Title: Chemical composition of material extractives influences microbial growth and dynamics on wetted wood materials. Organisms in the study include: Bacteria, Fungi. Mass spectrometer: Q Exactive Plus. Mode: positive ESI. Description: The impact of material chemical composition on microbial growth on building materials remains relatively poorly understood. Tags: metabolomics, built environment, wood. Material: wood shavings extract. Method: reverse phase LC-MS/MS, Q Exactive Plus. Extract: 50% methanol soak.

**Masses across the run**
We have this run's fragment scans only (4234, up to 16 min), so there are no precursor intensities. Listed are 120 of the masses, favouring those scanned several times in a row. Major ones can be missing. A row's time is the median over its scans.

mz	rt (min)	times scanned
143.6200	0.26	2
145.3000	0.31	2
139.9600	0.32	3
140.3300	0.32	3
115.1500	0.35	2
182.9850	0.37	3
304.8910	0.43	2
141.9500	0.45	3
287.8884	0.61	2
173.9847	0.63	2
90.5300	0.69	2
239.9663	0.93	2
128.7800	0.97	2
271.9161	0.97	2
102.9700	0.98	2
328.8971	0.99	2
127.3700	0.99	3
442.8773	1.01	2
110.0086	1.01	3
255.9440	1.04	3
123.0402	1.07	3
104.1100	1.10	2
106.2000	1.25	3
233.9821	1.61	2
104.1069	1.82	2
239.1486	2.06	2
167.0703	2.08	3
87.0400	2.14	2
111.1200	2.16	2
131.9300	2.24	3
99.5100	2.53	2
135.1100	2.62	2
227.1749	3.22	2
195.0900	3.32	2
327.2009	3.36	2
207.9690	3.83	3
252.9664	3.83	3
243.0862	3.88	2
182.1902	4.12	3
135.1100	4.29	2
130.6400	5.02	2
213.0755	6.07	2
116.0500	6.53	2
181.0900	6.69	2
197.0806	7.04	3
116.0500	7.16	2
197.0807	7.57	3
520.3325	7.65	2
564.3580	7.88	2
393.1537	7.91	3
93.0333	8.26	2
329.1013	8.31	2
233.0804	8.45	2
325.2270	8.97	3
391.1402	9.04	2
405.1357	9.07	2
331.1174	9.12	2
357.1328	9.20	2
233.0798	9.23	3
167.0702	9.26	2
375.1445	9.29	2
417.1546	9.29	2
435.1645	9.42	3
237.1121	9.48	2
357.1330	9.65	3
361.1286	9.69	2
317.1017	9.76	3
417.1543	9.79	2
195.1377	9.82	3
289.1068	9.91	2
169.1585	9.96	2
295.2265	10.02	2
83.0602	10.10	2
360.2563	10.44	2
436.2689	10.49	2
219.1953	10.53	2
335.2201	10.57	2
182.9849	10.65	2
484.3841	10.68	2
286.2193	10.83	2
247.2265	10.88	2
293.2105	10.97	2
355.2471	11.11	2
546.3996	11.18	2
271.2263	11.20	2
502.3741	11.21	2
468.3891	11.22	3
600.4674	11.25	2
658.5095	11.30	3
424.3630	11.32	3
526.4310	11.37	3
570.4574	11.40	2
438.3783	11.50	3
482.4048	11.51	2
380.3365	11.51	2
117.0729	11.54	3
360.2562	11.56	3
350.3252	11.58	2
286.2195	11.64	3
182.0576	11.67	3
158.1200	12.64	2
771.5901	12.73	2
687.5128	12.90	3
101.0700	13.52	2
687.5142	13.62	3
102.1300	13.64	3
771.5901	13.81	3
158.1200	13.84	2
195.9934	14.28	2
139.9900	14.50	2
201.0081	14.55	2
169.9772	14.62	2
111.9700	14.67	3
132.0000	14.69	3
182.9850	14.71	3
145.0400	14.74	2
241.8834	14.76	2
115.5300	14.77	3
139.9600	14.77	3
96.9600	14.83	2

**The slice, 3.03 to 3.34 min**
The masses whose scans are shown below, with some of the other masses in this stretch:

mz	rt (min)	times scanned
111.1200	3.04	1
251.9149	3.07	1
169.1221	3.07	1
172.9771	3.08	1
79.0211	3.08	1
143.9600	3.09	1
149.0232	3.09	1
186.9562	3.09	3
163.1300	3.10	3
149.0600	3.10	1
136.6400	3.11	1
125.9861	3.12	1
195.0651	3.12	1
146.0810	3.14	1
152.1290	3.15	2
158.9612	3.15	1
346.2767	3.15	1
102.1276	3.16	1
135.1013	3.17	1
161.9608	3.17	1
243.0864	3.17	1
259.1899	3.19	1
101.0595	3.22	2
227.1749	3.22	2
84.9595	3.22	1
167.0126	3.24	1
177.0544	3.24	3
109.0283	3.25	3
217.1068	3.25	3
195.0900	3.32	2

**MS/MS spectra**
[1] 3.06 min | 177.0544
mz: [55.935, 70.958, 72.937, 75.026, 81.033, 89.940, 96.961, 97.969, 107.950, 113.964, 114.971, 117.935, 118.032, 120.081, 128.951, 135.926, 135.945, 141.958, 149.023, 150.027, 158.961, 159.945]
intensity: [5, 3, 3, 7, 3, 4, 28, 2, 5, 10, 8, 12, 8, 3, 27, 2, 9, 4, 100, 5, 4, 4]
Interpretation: Tentatively Monoethyl phthalate, CCOC(=O)c1ccccc1C(=O)O (C10H10O4, [M+H-H2O]+).
Fragment ions: 149.023 C8H5O3+ loss of C2H4
Possible structures for C10H10O4 [M+H-H2O]+ (probability): Monoethyl phthalate, CCOC(=O)c1ccccc1C(=O)O 0.52 | other 0.48

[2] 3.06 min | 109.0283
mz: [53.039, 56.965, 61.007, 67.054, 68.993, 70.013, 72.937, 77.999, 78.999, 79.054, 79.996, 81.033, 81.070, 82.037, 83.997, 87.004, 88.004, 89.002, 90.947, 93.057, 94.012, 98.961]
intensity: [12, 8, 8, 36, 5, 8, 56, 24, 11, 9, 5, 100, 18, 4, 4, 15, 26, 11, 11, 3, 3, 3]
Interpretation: The ion is C6H5O2+.

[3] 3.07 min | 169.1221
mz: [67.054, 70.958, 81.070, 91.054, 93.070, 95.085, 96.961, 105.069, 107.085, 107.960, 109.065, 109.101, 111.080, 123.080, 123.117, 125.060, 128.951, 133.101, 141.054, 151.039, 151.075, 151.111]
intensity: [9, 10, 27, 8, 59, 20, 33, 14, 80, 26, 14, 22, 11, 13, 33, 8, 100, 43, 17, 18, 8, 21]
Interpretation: Likely formula C10H16O2 ([M+H]+, ion C10H17O2+).
Fragment ions: 67.054 C5H7+ loss of C5H10O2 | 81.070 C6H9+ loss of C4H8O2 | 91.054 C7H7+ | 93.070 C7H9+ loss of C3H8O2 | 95.085 C7H11+ loss of C3H6O2 | 105.069 C8H9+ | 107.085 C8H11+ loss of C2H6O2 | 109.065 C7H9O+ loss of C3H8O | 109.101 C8H13+ loss of C2H4O2 | 111.080 C7H11O+ loss of C3H6O | 123.080 C8H11O+ loss of C2H6O | 123.117 C9H15+ loss of CH2O2 | 125.060 C7H9O2+ loss of C3H8 | 133.101 C10H13+ loss of 2 H2O | 151.111 C10H15O+ loss of H2O

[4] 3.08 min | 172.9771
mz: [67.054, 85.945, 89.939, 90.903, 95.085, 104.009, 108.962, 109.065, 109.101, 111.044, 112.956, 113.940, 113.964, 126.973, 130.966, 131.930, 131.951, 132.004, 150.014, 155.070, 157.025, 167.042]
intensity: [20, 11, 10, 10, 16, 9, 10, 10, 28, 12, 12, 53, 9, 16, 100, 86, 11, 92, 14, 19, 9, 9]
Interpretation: Reads as iron adduct ion (FeC4H7NO3+).

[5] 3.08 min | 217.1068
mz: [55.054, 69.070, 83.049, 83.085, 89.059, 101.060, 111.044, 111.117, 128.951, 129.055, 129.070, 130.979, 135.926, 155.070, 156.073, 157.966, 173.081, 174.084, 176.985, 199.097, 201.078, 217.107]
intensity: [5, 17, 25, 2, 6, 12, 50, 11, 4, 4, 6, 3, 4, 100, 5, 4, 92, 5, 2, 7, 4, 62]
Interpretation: Tentatively Lactone G (AA-DEG), O=C1CCCCC(=O)OCCOCCO1 (C10H16O5, [M+H]+).
Fragment ions: 55.054 C4H7+ loss of C6H10O5 | 69.070 C5H9+ loss of C5H8O5 | 83.049 C5H7O+ loss of C5H10O4 | 89.059 C4H9O2+ loss of C6H8O3 | 101.060 C5H9O2+ loss of C5H8O3 | 111.044 C6H7O2+ loss of C4H10O3 | 111.117 C8H15+ loss of C2H2O5 | 155.070 C8H11O3+ loss of C2H6O2 | 173.081 C8H13O4+ loss of C2H4O | 199.097 C10H15O4+ loss of H2O | 217.107 C10H17O5+ precursor
Possible structures for C10H16O5 [M+H]+ (probability): Lactone G (AA-DEG), O=C1CCCCC(=O)OCCOCCO1 0.61 | other 0.39

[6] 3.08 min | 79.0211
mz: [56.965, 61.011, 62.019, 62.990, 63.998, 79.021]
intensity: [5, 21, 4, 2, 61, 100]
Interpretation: [M+H]+ of C2H6OS; probably Dimethyl sulfoxide, C[S+](C)[O-] or a near isomer.
Fragment ions: 61.011 C2H5S+ loss of H2O | 79.021 C2H7OS+ precursor
Possible structures for C2H6OS [M+H]+ (probability): Dimethyl sulfoxide, C[S+](C)[O-] 0.45 | other 0.55

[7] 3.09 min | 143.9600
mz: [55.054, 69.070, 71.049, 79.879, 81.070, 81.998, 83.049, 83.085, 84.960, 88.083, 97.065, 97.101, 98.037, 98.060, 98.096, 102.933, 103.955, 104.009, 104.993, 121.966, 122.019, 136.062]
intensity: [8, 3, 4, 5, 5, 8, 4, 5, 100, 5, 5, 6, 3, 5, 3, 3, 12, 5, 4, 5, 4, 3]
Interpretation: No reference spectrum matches. No confident formula.

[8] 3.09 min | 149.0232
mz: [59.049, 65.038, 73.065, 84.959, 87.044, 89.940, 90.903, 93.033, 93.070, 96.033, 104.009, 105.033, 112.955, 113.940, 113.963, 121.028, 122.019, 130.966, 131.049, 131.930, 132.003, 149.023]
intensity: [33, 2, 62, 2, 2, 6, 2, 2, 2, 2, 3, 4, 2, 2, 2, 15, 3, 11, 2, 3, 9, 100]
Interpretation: Ion formula probably C8H5O3+. A better scan would help confirm this.

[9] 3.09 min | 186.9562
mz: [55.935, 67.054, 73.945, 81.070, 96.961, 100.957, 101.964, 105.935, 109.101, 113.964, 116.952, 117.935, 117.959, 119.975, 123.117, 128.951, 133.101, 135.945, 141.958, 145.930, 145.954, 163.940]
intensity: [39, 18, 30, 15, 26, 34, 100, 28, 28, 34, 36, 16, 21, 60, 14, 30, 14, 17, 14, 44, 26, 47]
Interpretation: Reads as inorganic or metal-containing ion.

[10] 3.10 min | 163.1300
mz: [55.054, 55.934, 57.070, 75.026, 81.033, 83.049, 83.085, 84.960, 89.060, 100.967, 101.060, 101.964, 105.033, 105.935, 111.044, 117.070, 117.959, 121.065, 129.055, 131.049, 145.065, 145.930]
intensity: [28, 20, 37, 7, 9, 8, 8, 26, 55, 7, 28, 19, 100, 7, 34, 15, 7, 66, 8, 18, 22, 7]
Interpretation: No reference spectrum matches. No confident formula. Fragments with one fitting formula: 89.060 C4H9O2+. Commonly read as 89.060 (polyethylene glycol unit), though other structures fit.

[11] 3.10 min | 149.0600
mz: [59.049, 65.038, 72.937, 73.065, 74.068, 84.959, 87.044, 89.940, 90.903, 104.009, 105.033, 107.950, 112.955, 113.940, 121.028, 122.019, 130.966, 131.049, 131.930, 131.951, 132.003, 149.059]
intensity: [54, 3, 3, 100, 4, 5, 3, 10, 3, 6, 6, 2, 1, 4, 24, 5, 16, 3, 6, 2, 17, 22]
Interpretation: The ion is C9H9O2+.

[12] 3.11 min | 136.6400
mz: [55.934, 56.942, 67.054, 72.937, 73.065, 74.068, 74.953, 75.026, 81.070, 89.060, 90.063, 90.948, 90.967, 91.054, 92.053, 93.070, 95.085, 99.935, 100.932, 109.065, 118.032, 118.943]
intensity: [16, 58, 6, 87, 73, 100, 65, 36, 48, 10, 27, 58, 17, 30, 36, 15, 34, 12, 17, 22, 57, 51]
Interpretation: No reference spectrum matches. No confident formula.

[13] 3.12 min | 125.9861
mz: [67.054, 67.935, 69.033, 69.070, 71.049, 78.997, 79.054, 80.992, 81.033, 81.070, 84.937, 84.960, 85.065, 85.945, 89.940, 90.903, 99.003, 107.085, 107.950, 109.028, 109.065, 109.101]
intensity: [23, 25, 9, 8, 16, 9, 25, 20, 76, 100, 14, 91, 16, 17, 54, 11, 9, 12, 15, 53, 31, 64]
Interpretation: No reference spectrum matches. No confident formula.

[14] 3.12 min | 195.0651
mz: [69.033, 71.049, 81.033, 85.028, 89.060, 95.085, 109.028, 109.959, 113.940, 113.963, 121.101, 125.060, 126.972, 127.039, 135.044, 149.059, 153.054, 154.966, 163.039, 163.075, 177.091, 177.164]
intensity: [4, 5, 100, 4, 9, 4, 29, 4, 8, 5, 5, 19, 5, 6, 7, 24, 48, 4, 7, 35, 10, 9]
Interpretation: Likely formula C10H10O4 ([M+H]+, ion C10H11O4+).
Fragment ions: 69.033 C4H5O+ loss of C6H6O3 | 71.049 C4H7O+ loss of C6H4O3 | 81.033 C5H5O+ loss of C5H6O3 | 85.028 C4H5O2+ loss of C6H6O2 | 95.085 C7H11+ loss of C3O4 | 109.028 C6H5O2+ loss of C4H6O2 | 125.060 C7H9O2+ loss of C3H2O2 | 127.039 C6H7O3+ loss of C4H4O | 135.044 C8H7O2+ loss of C2H4O2 | 149.059 C9H9O2+ loss of CH2O2 | 153.054 C8H9O3+ loss of C2H2O | 163.039 C9H7O3+ loss of CH4O

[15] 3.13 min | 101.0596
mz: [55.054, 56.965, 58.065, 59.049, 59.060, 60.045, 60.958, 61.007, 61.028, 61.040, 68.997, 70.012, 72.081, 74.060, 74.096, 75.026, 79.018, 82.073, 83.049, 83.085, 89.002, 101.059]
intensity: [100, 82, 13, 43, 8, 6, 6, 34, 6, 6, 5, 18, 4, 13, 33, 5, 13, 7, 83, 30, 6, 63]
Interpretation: The ion is C5H9O2+. A better scan would help confirm this.

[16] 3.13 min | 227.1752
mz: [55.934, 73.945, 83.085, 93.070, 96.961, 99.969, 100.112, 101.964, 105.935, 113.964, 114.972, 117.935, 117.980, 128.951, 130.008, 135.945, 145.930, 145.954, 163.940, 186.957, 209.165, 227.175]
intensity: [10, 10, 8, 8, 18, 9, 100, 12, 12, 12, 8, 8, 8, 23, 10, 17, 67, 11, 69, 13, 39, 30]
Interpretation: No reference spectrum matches. No confident formula. Mass differences fit H2O to 209.165. Fragments with one fitting formula: 100.112 C6H14N+, 93.070 C7H9+, 83.085 C6H11+.

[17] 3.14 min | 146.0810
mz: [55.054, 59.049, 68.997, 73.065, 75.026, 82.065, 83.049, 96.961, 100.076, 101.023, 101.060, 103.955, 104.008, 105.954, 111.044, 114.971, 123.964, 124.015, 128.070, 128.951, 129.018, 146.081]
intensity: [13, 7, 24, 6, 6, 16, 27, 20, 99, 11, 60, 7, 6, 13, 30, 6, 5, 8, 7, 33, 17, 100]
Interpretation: Likely formula C6H11NO3 ([M+H]+, ion C6H12NO3+).
Fragment ions: 55.054 C4H7+ loss of C2H5NO3 | 59.049 C3H7O+ loss of C3H5NO2 | 68.997 C3HO2+ | 73.065 C4H9O+ loss of C2H3NO2 | 82.065 C5H8N+ loss of CH2O2 + H2O | 83.049 C5H7O+ loss of CH5NO2 | 100.076 C5H10NO+ loss of CH2O2 | 101.023 C4H5O3+ loss of C2H7N | 101.060 C5H9O2+ loss of CH3NO | 111.044 C6H7O2+ loss of H2O + NH3 | 128.070 C6H10NO2+ loss of H2O | 146.081 C6H12NO3+ precursor

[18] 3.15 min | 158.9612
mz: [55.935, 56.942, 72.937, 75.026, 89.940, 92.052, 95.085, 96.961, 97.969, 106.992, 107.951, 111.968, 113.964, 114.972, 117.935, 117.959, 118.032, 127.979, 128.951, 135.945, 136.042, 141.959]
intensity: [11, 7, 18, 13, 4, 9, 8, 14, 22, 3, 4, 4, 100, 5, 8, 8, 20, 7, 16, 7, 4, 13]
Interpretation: Reads as inorganic or metal-containing ion.

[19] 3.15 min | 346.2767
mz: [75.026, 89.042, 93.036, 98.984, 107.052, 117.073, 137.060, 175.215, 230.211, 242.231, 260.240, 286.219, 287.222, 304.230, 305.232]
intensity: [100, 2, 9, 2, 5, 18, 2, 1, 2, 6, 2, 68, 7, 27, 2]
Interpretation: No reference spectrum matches. Tentative formulas, best first: C19H40NO2S+ 0.21. Mass differences fit C3H6 to 304.230.

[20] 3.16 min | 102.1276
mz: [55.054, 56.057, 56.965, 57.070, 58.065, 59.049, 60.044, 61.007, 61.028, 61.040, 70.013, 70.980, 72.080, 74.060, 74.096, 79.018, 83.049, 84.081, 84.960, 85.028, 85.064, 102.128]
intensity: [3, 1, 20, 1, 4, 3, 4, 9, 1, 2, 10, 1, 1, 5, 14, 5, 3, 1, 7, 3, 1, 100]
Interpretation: The ion is C6H16N+.

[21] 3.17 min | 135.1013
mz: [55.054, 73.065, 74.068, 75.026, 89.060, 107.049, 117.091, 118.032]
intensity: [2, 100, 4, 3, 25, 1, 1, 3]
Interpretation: [M+H]+ of C6H14O3, probably 2-(2-Ethoxyethoxy)ethanol, CCOCCOCCO. Likely class: Organooxygen compounds.
Fragment ions: 73.065 C4H9O+ from *CCOCC | 89.060 C4H9O2+ loss of C2H6O
Possible structures for C6H14O3 [M+H]+ (probability): 2-(2-Ethoxyethoxy)ethanol, CCOCCOCCO 0.80 | other 0.20

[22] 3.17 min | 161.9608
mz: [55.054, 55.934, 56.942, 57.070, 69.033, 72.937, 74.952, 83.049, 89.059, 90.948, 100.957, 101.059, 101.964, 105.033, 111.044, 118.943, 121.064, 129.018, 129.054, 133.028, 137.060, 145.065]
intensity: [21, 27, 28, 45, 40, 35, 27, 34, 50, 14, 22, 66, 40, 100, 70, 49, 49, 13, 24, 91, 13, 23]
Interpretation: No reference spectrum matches. No confident formula.

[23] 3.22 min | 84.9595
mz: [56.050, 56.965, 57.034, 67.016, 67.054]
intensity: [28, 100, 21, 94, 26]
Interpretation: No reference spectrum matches. No confident formula. Mass differences fit CO to 56.965.

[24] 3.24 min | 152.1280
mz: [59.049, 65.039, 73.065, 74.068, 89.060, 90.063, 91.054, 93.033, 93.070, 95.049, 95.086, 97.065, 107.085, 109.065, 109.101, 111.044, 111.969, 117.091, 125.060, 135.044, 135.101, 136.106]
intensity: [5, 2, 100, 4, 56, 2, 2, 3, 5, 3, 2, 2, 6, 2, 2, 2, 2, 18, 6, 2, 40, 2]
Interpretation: Tentatively 2-(2-Ethoxyethoxy)ethanol, CCOCCOCCO (C6H14O3, [M+NH4]+). Likely class: Organooxygen compounds.
Fragment ions: 59.049 C3H7O+ | 73.065 C4H9O+ | 89.060 C4H9O2+ | 117.091 C6H13O2+ loss of H2O + NH3 | 135.101 C6H15O3+ loss of NH3
Possible structures for C6H14O3 [M+NH4]+ (probability): 2-(2-Ethoxyethoxy)ethanol, CCOCCOCCO 0.50 | other 0.50

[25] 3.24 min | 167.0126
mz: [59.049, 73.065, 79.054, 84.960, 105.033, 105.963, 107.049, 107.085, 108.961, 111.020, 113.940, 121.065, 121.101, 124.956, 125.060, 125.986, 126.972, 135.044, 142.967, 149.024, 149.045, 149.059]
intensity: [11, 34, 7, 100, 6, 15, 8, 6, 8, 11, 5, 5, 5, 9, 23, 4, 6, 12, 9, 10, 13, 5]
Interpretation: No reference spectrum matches. No confident formula. Fragments with one fitting formula: 59.049 C3H7O+.

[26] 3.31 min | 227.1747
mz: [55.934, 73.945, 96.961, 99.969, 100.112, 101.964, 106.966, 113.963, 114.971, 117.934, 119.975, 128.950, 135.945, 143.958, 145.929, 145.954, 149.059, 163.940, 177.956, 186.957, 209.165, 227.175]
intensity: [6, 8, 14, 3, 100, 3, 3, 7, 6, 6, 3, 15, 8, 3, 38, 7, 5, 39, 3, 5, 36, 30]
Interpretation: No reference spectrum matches. No confident formula. Mass differences fit H2O to 209.165. Fragments with one fitting formula: 100.112 C6H14N+.

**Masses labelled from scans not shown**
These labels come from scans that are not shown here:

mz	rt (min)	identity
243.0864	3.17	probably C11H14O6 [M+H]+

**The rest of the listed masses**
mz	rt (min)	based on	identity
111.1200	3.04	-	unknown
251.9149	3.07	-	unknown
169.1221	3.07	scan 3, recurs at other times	probably C10H16O2 [M+H]+ (perhaps background, or a peak's tail)
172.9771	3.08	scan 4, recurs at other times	probably an iron adduct ion (perhaps background, or a peak's tail)
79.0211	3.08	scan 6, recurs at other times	likely Dimethyl sulfoxide or an isomer, C2H6OS [M+H]+, usually a lab contaminant (perhaps background, or a peak's tail)
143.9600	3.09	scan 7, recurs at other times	unknown (perhaps background, or a peak's tail)
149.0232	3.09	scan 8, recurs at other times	tentatively C8H5O3+ (perhaps background, or a peak's tail)
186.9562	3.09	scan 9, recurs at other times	probably an inorganic or metal-containing ion (perhaps background, or a peak's tail)
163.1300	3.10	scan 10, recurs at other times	unknown (perhaps background, or a peak's tail)
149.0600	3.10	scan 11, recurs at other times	probably C9H9O2+ (perhaps background, or a peak's tail)
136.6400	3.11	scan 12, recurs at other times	unknown (perhaps background, or a peak's tail)
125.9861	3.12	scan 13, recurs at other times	unknown (perhaps background, or a peak's tail)
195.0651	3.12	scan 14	probably C10H10O4 [M+H]+
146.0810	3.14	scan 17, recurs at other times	probably C6H11NO3 [M+H]+ (perhaps background, or a peak's tail)
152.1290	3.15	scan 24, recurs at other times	tentatively 2-(2-Ethoxyethoxy)ethanol, C6H14O3 [M+NH4]+, usually a lab contaminant (perhaps background, or a peak's tail)
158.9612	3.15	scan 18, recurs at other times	probably an inorganic or metal-containing ion (perhaps background, or a peak's tail)
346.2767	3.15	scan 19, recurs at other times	unknown (perhaps background, or a peak's tail)
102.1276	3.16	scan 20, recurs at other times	probably C6H16N+ (perhaps background, or a peak's tail)
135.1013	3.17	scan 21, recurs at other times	likely 2-(2-Ethoxyethoxy)ethanol, C6H14O3 [M+H]+, usually a lab contaminant (perhaps background, or a peak's tail)
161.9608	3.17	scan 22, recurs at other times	unknown (perhaps background, or a peak's tail)
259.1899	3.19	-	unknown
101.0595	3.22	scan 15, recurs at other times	probably C5H9O2+ (perhaps background, or a peak's tail)
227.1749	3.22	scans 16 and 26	unknown
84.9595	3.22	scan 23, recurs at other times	unknown (perhaps background, or a peak's tail)
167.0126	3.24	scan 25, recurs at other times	unknown (perhaps background, or a peak's tail)
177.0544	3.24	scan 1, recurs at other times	tentatively Monoethyl phthalate, C10H10O4 [M+H-H2O]+, usually a lab contaminant (perhaps background, or a peak's tail)
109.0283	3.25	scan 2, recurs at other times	probably C6H5O2+ (perhaps background, or a peak's tail)
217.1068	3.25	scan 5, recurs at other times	tentatively Lactone G (AA-DEG), C10H16O5 [M+H]+, usually a lab contaminant (perhaps background, or a peak's tail)
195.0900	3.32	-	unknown